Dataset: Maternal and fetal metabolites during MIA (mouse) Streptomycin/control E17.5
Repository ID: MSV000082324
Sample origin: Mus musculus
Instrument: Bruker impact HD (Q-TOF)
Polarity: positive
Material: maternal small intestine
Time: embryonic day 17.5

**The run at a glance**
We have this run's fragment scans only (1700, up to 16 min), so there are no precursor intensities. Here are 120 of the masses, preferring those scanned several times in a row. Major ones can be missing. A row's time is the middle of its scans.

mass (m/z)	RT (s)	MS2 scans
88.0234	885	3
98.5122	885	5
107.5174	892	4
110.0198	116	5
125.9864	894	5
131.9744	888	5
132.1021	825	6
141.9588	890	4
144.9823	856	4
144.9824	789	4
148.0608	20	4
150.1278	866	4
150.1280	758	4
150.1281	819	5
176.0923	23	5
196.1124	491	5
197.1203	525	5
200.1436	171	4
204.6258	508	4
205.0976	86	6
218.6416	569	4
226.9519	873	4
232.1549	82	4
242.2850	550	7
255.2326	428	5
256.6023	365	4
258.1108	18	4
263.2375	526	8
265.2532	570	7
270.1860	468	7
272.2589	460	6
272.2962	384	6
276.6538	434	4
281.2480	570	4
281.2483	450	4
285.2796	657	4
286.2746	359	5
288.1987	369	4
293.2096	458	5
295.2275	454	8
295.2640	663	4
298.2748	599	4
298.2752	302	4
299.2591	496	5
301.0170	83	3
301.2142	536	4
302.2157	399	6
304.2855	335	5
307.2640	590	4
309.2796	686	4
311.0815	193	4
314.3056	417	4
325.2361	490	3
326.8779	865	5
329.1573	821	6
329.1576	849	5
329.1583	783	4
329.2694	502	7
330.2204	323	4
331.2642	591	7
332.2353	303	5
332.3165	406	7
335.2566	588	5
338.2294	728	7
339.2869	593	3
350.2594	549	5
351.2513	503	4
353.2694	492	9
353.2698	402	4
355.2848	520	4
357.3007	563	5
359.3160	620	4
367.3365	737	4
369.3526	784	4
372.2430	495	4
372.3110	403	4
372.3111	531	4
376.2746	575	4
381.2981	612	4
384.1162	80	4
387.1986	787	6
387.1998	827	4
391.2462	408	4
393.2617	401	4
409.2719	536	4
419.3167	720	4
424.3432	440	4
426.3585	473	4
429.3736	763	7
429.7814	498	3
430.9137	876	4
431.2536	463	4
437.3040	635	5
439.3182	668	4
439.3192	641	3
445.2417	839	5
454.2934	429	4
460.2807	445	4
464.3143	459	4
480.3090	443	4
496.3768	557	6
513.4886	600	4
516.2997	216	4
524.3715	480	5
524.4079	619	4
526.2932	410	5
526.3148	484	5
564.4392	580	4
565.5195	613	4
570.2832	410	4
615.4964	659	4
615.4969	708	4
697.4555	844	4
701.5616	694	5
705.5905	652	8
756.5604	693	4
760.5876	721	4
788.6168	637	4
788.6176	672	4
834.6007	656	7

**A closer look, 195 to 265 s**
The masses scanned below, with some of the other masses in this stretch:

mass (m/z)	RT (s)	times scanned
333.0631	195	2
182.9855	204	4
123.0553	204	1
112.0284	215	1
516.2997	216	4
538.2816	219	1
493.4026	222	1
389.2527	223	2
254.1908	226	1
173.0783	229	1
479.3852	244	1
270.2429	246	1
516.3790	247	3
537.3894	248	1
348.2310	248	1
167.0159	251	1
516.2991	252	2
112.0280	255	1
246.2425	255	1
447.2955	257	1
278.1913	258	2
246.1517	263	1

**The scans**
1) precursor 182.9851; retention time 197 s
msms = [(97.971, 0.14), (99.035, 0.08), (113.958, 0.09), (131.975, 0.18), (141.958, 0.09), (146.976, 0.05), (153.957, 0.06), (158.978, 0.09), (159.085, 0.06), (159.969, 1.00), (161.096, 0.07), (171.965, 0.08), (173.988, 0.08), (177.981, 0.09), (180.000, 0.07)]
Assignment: Reads as inorganic or metal-containing ion.

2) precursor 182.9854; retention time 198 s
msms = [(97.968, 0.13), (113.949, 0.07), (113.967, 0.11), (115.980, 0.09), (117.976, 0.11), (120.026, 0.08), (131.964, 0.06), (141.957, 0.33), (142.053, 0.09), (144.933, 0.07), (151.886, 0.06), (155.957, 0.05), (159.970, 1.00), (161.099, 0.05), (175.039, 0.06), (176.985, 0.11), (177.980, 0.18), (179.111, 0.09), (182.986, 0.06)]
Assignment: Reads as inorganic or metal-containing ion.

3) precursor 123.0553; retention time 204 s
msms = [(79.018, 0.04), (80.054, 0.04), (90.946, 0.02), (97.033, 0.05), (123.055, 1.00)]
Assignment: Ion C6H7N2O+, likely [M+H]+ of C6H6N2O; structure open.

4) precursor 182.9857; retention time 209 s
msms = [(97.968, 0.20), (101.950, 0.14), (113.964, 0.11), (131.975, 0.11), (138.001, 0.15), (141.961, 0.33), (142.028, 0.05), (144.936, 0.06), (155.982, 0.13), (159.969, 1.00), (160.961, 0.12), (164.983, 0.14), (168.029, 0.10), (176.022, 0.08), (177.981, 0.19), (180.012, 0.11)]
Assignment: Reads as inorganic or metal-containing ion.

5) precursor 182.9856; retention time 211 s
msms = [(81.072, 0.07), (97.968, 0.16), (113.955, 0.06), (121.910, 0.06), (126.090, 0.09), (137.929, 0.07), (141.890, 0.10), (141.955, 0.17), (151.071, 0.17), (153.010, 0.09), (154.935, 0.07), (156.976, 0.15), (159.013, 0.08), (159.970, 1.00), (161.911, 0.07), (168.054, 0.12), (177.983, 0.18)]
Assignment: Reads as inorganic or metal-containing ion.

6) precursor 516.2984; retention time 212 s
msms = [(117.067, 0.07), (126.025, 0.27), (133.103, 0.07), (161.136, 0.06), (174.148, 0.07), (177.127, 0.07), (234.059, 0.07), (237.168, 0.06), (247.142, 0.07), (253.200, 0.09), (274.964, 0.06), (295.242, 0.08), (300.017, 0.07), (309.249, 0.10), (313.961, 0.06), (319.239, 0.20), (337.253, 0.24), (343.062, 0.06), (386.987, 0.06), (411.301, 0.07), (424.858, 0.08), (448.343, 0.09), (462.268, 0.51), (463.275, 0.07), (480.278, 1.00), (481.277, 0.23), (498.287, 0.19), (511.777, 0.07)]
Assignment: Ion C26H46NO7S+, likely [M+H]+ of C26H45NO7S; structure open.
Structure candidates for C26H45NO7S [M+H]+, most likely first: taurohyocholic acid, CC(CCC(=O)NCCS(=O)(=O)O)C1CCC2C3C(O)C(O)C4CC(O)CCC4(C)C3CCC12C, p=0.10 | CC(CCC(=O)NCCS(=O)(=O)O)C1CCC2C3(O)CCC4CC(O)CCC4(C)C3CC(O)C12C, p=0.06 | none of these, p=0.84
Peak assignments: 498.287 C26H44NO6S+ (loss of H2O) | 480.278 C26H42NO5S+ (loss of 2 H2O) | 462.268 C26H40NO4S+ (loss of 3 H2O) | 337.253 C24H33O+ | 253.200 C16H29S+ | 237.168 C15H25S+ | 234.059 C12H12NO2S+ | 161.136 C9H21S+

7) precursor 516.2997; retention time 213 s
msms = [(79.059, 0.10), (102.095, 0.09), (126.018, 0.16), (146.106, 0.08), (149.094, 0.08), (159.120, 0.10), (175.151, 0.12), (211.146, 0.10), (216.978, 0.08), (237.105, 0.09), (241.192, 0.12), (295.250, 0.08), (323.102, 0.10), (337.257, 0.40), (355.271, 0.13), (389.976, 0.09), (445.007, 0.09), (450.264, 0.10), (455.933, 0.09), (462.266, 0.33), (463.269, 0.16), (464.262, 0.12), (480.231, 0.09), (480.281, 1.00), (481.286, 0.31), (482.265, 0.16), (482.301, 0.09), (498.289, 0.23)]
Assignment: Ion C26H46NO7S+, likely [M+H]+ of C26H45NO7S; structure open.

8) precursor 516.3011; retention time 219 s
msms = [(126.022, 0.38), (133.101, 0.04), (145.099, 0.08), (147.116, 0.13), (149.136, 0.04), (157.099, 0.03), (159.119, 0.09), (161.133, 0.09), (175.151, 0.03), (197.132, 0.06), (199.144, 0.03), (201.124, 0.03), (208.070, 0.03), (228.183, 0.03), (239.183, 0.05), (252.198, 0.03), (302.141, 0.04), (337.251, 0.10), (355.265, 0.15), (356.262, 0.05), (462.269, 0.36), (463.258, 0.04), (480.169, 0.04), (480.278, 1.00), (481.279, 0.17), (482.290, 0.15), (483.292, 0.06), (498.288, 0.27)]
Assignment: taurohyocholic acid, CC(CCC(=O)NCCS(=O)(=O)O)C1CCC2C3C(O)C(O)C4CC(O)CCC4(C)C3CCC12C or a close isomer (C26H45NO7S, [M+H]+).
Structure candidates for C26H45NO7S [M+H]+, most likely first: taurohyocholic acid, CC(CCC(=O)NCCS(=O)(=O)O)C1CCC2C3C(O)C(O)C4CC(O)CCC4(C)C3CCC12C, p=0.27 | CC(CCC(=O)NCCS(=O)(=O)O)C1CCC2C3CC(O)C4CC(O)CCC4(C)C3CC(O)C12C, p=0.07 | CC(CCC(=O)NCCS(=O)(=O)O)C1CCC2C3(O)CCC4CC(O)CCC4(C)C3CC(O)C12C, p=0.05 | none of these, p=0.61
Peak assignments: 498.288 C26H44NO6S+ (loss of H2O) | 480.278 C26H42NO5S+ (loss of 2 H2O) | 462.269 C26H40NO4S+ (loss of 3 H2O) | 356.262 C20H38NO2S+ | 355.265 C24H35O2+ | 239.183 C15H27S+ | 197.132 C15H17+ | 161.133 C12H17+ | 159.119 C9H19S+ | 133.101 C10H13+ | 126.022 C2H8NO3S+

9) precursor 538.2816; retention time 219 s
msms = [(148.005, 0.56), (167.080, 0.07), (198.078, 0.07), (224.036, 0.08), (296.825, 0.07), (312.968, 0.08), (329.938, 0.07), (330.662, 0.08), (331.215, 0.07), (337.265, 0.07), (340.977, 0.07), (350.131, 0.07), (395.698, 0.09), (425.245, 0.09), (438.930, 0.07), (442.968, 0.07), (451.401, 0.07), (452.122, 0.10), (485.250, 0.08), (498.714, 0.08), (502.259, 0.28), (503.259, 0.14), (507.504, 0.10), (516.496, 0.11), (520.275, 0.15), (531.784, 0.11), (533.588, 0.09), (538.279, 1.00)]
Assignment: Comes out with scan 8, and together they fit one molecule, C26H45NO7S, as [M+H]+ there and [M+Na]+ here. The ion is then C26H45NNaO7S+.

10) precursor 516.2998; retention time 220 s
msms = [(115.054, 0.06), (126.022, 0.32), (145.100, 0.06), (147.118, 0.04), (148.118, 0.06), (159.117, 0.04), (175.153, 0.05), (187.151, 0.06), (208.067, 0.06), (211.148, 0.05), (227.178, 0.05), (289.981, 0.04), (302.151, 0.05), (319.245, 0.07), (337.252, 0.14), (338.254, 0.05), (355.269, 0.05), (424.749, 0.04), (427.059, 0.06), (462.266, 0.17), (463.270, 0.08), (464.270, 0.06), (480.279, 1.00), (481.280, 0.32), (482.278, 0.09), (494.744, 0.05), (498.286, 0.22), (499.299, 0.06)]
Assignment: taurohyocholic acid, CC(CCC(=O)NCCS(=O)(=O)O)C1CCC2C3C(O)C(O)C4CC(O)CCC4(C)C3CCC12C or a close isomer (C26H45NO7S, [M+H]+).
Structure candidates for C26H45NO7S [M+H]+, most likely first: taurohyocholic acid, CC(CCC(=O)NCCS(=O)(=O)O)C1CCC2C3C(O)C(O)C4CC(O)CCC4(C)C3CCC12C, p=0.27 | CC(CCC(=O)NCCS(=O)(=O)O)C1CCC2C3CC(O)C4CC(O)CCC4(C)C3CC(O)C12C, p=0.07 | CC(CCC(=O)NCCS(=O)(=O)O)C1CCC2C3(O)CCC4CC(O)CCC4(C)C3CC(O)C12C, p=0.05 | none of these, p=0.61
Peak assignments: 480.279 C26H42NO5S+ (loss of 2 H2O) | 464.270 C22H42NO7S+ (loss of C4H4) | 337.252 C24H33O+ | 319.245 C21H35S+ | 211.148 C16H19+ | 187.151 C11H23S+ | 159.117 C12H15+ | 126.022 C2H8NO3S+ | 115.054 C9H7+

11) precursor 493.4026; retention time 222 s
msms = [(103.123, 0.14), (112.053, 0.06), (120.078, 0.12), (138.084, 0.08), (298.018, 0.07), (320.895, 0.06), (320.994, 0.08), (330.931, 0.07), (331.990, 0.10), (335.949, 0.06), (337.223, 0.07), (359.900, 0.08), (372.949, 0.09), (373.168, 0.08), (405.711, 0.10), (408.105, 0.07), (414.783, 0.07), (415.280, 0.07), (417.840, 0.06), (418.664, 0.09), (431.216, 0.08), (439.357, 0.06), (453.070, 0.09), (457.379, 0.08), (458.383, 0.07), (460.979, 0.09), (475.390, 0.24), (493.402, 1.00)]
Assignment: Candidate ion formulas, none certain: C29H53N2O4+ 0.28. Low-mass fragments fit 103.123 C5H15N2+.

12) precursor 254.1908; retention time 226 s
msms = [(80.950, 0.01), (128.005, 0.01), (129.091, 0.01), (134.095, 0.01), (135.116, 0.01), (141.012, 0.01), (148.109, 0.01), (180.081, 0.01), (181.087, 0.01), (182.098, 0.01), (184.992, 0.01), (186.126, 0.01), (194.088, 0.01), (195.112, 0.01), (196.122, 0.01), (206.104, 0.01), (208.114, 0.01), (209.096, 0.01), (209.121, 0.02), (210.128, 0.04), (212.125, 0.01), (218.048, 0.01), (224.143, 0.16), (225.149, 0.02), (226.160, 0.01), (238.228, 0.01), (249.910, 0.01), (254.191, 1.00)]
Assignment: Best ion formula, uncertain: C18H24N+.
Peak assignments: 254.191 C18H24N+ precursor | 224.143 C16H18N+ (loss of C2H6) | 210.128 C15H16N+ (loss of C3H8)

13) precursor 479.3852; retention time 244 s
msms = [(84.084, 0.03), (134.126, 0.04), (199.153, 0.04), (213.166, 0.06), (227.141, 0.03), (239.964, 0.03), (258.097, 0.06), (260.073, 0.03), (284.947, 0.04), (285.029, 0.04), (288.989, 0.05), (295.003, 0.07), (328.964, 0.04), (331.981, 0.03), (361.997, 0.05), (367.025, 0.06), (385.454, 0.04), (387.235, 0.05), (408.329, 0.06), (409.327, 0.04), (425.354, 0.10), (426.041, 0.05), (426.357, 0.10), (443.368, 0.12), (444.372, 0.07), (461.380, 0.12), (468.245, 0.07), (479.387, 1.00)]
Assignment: Best ion formula, uncertain: C28H51N2O4+.

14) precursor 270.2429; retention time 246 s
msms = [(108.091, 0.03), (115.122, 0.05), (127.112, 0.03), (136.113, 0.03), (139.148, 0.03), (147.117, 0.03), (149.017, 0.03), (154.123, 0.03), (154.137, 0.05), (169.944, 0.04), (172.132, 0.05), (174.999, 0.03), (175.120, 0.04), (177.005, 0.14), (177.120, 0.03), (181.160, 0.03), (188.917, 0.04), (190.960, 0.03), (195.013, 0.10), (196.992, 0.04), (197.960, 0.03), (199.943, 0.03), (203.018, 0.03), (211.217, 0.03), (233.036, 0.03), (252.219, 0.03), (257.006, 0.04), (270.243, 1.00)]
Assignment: Best ion formula, uncertain: C16H32NO2+.

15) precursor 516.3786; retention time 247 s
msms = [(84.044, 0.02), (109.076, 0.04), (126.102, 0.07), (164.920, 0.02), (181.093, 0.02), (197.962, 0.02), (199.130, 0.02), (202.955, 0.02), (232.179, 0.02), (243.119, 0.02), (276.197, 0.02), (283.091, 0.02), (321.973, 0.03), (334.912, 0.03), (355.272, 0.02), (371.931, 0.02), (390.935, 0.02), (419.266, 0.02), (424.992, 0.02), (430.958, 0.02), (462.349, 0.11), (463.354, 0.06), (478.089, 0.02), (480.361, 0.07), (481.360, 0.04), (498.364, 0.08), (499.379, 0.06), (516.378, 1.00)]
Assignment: Low-mass fragments fit 109.076 C6H9N2+, 84.044 C4H6NO+. Commonly read as 84.044 (glutamate or glutamine fragment), though other structures fit.

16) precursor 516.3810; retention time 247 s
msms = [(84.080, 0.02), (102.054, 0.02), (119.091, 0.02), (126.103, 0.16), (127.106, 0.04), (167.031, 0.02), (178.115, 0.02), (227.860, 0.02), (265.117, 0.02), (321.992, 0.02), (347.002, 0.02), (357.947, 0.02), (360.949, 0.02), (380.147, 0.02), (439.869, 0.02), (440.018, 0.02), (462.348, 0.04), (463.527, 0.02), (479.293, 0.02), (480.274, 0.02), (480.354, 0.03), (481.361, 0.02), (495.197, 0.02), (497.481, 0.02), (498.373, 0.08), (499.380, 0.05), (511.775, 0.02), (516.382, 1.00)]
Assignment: Precursor loses 3 H2O to 462.348.

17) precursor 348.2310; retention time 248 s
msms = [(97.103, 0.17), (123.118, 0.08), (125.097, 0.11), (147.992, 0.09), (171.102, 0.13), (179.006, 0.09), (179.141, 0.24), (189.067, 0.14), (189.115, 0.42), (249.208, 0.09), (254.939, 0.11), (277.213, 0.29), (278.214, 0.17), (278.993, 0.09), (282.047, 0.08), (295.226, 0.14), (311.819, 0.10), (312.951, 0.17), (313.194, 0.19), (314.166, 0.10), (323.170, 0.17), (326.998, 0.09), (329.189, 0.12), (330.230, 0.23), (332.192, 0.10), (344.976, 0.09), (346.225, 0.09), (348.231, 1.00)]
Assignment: Precursor loses H2O + NH3 to 313.194. Low-mass fragments fit 171.102 C9H15O3+.

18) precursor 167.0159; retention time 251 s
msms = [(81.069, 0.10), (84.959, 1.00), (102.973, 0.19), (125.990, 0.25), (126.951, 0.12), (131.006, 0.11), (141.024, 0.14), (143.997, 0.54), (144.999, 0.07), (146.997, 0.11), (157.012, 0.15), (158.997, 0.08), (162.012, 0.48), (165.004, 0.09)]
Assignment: Reads as manganese adduct ion (MnC6H10NO+).

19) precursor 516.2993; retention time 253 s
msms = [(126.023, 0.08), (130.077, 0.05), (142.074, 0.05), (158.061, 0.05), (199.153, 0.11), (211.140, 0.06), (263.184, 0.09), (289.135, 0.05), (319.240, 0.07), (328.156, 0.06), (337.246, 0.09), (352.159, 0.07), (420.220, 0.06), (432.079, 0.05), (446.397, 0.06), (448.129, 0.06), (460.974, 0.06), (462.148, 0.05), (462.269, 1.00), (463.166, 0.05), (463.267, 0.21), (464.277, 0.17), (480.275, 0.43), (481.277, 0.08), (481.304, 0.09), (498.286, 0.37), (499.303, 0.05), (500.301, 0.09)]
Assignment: The ion is C26H46NO7S+.

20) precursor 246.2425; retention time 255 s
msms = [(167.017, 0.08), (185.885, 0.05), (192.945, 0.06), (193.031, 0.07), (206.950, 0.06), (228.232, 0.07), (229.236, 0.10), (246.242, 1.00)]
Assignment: Best ion formula, uncertain: C14H32NO2+. A better scan would help confirm this.

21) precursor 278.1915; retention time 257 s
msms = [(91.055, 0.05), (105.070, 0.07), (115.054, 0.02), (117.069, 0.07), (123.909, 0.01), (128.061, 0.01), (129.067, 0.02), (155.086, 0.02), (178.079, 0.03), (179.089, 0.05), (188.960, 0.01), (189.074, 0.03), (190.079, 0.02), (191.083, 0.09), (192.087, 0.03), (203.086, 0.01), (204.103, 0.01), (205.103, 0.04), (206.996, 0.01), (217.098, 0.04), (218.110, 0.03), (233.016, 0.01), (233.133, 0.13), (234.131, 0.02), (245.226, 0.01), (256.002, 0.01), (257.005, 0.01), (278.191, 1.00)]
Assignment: Best ion formula, uncertain: C20H24N+. A better scan would help confirm this.

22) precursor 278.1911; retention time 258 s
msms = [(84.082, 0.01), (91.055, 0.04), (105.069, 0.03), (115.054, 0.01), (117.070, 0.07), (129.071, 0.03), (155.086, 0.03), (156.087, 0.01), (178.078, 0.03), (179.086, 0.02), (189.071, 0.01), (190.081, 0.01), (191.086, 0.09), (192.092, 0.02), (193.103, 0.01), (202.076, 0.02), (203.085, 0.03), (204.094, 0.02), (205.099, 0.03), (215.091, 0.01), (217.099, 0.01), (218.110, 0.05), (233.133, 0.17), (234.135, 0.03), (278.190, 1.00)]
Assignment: The ion is C20H24N+.
Peak assignments: 278.190 C20H24N+ precursor | 233.133 C18H17+ (loss of C2H7N) | 218.110 C17H14+• | 204.094 C16H12+• | 191.086 C15H11+ (loss of C5H13N) | 179.086 C14H11+ (loss of C6H13N) | 178.078 C14H10+• | 155.086 C12H11+ | 129.071 C10H9+ | 117.070 C9H9+ | 115.054 C9H7+ | 105.069 C8H9+ | 91.055 C7H7+

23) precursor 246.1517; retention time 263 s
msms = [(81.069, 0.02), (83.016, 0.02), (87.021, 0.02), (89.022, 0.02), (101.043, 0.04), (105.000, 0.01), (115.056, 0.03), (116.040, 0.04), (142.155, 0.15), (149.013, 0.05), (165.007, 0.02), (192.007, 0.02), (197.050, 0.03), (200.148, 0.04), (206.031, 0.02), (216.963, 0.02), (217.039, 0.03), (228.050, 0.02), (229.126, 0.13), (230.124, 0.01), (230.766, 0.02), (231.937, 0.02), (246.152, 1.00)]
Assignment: Best ion formula, uncertain: C12H24NO2S+. A better scan would help confirm this.

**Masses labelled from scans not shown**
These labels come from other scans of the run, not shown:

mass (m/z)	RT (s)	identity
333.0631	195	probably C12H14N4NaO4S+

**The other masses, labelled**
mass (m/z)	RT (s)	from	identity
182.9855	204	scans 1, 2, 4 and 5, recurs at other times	probably an inorganic or metal-containing ion (perhaps background, or a peak's tail)
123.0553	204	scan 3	probably C6H6N2O [M+H]+
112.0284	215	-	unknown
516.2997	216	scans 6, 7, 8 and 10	taurohyocholic acid or an isomer, C26H45NO7S [M+H]+
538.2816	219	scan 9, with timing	probably [M+Na]+ of the molecule that gives 516.2997 (taurohyocholic acid or an isomer)
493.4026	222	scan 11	unknown
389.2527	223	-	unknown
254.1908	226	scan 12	tentatively C18H24N+
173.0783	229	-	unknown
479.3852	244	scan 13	tentatively C28H51N2O4+
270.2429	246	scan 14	tentatively C16H32NO2+
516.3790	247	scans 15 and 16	unknown
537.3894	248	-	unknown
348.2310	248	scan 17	unknown
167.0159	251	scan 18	probably a manganese adduct ion
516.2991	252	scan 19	probably C26H46NO7S+
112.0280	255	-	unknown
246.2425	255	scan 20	tentatively C14H32NO2+
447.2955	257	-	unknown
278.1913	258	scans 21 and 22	tentatively C20H24N+
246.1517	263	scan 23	tentatively C12H24NO2S+

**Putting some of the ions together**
- At 216 s, 2 masses probably come from one molecule, taurohyocholic acid or an isomer (C26H45NO7S): 516.2997 [M+H]+ and 538.2816 [M+Na]+.